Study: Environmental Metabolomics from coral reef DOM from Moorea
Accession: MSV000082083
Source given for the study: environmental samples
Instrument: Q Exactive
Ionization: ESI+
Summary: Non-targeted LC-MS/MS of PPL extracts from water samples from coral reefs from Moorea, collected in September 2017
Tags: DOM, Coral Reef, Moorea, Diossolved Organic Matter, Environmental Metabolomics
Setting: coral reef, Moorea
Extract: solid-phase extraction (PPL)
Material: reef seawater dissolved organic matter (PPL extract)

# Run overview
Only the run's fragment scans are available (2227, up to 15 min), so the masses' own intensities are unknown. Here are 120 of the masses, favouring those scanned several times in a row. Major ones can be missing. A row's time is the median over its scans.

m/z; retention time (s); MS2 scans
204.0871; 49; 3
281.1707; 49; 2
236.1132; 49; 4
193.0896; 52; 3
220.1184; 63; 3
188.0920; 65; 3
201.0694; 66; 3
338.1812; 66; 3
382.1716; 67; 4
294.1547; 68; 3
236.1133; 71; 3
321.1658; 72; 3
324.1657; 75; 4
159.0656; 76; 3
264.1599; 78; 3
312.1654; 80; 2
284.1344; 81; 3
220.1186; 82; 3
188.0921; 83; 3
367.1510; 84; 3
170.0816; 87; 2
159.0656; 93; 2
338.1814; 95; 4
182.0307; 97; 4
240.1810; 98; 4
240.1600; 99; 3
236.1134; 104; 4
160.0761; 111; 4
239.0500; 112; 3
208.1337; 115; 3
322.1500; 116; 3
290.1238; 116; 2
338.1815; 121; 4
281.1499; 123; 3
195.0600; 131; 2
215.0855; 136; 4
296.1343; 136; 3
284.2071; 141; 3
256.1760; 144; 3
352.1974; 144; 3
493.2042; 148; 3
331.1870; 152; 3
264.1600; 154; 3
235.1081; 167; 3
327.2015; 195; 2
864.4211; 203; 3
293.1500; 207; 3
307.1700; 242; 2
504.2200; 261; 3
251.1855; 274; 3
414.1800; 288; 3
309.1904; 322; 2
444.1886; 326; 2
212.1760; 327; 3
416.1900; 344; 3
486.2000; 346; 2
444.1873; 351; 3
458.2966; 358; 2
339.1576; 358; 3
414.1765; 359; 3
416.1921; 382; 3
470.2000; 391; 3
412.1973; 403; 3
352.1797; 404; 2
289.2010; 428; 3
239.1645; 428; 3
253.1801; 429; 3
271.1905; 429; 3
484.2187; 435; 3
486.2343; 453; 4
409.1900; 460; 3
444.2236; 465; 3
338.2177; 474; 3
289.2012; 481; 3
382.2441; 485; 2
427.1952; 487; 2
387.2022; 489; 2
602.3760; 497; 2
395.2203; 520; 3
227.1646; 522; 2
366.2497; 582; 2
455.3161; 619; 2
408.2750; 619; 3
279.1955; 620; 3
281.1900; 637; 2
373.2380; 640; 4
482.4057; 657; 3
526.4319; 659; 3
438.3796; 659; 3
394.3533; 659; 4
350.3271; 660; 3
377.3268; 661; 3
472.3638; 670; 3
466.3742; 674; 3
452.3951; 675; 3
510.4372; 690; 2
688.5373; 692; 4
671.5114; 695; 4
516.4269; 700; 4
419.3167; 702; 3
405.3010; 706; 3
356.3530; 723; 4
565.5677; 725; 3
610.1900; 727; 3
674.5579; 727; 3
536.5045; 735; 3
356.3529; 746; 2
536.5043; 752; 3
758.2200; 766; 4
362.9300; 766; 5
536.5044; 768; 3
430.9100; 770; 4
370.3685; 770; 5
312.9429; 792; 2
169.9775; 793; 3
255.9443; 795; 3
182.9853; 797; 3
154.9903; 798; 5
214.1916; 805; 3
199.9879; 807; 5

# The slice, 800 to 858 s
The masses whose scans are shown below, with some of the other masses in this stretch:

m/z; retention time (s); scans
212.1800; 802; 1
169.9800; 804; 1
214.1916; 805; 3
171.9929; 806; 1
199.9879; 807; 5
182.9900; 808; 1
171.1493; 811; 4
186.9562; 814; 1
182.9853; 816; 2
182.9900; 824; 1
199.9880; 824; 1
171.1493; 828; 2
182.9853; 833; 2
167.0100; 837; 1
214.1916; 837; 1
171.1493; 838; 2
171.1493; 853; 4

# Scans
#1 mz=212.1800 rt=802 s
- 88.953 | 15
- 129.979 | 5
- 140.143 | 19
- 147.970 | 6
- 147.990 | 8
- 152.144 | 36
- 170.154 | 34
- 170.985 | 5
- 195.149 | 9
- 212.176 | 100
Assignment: No annotation.

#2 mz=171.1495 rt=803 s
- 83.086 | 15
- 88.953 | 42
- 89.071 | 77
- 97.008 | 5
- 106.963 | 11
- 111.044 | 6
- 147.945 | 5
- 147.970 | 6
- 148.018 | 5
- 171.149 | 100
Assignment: C9H19N2O+; most likely C9H18N2O as [M+H]+. No structure assigned. (p = 0.95).
Peak assignments: 171.149 = C9H19N2O+ (precursor); 89.071 = C3H9N2O+; 83.086 = C6H11+

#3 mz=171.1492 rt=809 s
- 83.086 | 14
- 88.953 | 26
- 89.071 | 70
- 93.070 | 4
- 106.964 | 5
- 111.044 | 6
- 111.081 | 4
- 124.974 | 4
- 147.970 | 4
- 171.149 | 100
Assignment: C9H19N2O+; most likely C9H18N2O as [M+H]+. No structure assigned. (p = 0.96).
Peak assignments: 171.149 = C9H19N2O+ (precursor); 111.081 = C7H11O+; 93.070 = C7H9+; 89.071 = C3H9N2O+; 83.086 = C6H11+

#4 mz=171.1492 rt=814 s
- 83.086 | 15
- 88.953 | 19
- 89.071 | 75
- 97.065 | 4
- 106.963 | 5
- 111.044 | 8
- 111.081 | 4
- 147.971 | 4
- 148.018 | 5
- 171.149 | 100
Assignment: C9H19N2O+; most likely C9H18N2O as [M+H]+. No structure assigned. (p = 0.96).
Peak assignments: 171.149 = C9H19N2O+ (precursor); 111.081 = C7H11O+; 97.065 = C6H9O+; 89.071 = C3H9N2O+; 83.086 = C6H11+

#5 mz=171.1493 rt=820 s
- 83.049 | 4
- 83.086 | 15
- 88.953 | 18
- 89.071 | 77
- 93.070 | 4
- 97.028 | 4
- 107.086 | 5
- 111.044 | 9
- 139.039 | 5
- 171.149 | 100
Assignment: C9H19N2O+; most likely C9H18N2O as [M+H]+. No structure assigned. (p = 0.96).
Peak assignments: 171.149 = C9H19N2O+ (precursor); 107.086 = C8H11+; 93.070 = C7H9+; 89.071 = C3H9N2O+; 83.086 = C6H11+; 83.049 = C5H7O+

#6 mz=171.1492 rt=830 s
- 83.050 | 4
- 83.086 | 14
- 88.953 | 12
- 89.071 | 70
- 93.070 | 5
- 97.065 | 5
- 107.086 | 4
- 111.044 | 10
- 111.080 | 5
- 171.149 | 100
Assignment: C9H19N2O+; most likely C9H18N2O as [M+H]+. No structure assigned. (p = 0.96).
Peak assignments: 171.149 = C9H19N2O+ (precursor); 111.080 = C7H11O+; 107.086 = C8H11+; 97.065 = C6H9O+; 93.070 = C7H9+; 89.071 = C3H9N2O+; 83.086 = C6H11+; 83.050 = C5H7O+

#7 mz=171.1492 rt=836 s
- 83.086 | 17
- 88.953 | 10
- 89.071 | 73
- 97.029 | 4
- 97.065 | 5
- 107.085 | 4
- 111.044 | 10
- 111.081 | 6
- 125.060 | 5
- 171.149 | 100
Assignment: C9H19N2O+; most likely C9H18N2O as [M+H]+. No structure assigned. (p = 0.96).
Peak assignments: 171.149 = C9H19N2O+ (precursor); 111.081 = C7H11O+; 107.085 = C8H11+; 97.065 = C6H9O+; 89.071 = C3H9N2O+; 83.086 = C6H11+

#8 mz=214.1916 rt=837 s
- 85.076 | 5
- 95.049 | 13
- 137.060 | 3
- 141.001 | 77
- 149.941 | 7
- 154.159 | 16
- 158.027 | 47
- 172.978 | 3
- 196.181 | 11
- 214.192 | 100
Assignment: Tentative composition C11H24N3O+. The call may need more than this one scan.

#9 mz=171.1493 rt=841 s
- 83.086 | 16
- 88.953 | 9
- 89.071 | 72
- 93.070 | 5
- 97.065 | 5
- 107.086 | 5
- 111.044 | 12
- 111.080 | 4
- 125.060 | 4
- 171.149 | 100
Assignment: C9H19N2O+; most likely C9H18N2O as [M+H]+. No structure assigned. (p = 0.96).
Peak assignments: 171.149 = C9H19N2O+ (precursor); 111.080 = C7H11O+; 107.086 = C8H11+; 97.065 = C6H9O+; 93.070 = C7H9+; 89.071 = C3H9N2O+; 83.086 = C6H11+

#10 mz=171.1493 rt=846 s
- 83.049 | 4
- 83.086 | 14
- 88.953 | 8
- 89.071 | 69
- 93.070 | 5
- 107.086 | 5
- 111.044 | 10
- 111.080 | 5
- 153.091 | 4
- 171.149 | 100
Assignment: C9H19N2O+; most likely C9H18N2O as [M+H]+. No structure assigned. (p = 0.96).
Peak assignments: 171.149 = C9H19N2O+ (precursor); 111.080 = C7H11O+; 107.086 = C8H11+; 93.070 = C7H9+; 89.071 = C3H9N2O+; 83.086 = C6H11+; 83.049 = C5H7O+

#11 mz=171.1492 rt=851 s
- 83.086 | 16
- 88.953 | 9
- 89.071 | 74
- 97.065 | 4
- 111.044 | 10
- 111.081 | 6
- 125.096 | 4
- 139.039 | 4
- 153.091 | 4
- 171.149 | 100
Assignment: C9H19N2O+; most likely C9H18N2O as [M+H]+. No structure assigned. (p = 0.96).
Peak assignments: 171.149 = C9H19N2O+ (precursor); 125.096 = C8H13O+; 111.081 = C7H11O+; 97.065 = C6H9O+; 89.071 = C3H9N2O+; 83.086 = C6H11+

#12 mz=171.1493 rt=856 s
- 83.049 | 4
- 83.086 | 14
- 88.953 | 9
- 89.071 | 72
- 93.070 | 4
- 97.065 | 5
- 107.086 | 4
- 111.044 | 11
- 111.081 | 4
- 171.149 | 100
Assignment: C9H19N2O+; most likely C9H18N2O as [M+H]+. No structure assigned. (p = 0.96).
Peak assignments: 171.149 = C9H19N2O+ (precursor); 111.081 = C7H11O+; 107.086 = C8H11+; 97.065 = C6H9O+; 93.070 = C7H9+; 89.071 = C3H9N2O+; 83.086 = C6H11+; 83.049 = C5H7O+

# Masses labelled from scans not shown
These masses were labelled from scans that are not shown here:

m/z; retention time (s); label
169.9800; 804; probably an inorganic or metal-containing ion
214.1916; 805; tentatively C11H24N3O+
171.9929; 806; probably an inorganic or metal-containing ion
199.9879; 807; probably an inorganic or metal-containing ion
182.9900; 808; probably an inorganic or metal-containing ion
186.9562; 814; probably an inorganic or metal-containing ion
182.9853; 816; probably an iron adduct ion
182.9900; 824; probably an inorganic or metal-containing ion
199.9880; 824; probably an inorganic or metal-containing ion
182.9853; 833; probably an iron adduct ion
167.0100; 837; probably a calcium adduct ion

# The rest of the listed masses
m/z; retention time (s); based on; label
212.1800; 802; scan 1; unassigned
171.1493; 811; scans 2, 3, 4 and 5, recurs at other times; probably C9H18N2O [M+H]+ (perhaps background, or a peak's tail)
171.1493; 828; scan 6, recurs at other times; probably C9H18N2O [M+H]+ (perhaps background, or a peak's tail)
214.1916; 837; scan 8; tentatively C11H24N3O+
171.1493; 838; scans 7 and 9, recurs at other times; probably C9H18N2O [M+H]+ (perhaps background, or a peak's tail)
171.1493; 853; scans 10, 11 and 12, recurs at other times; probably C9H18N2O [M+H]+ (perhaps background, or a peak's tail)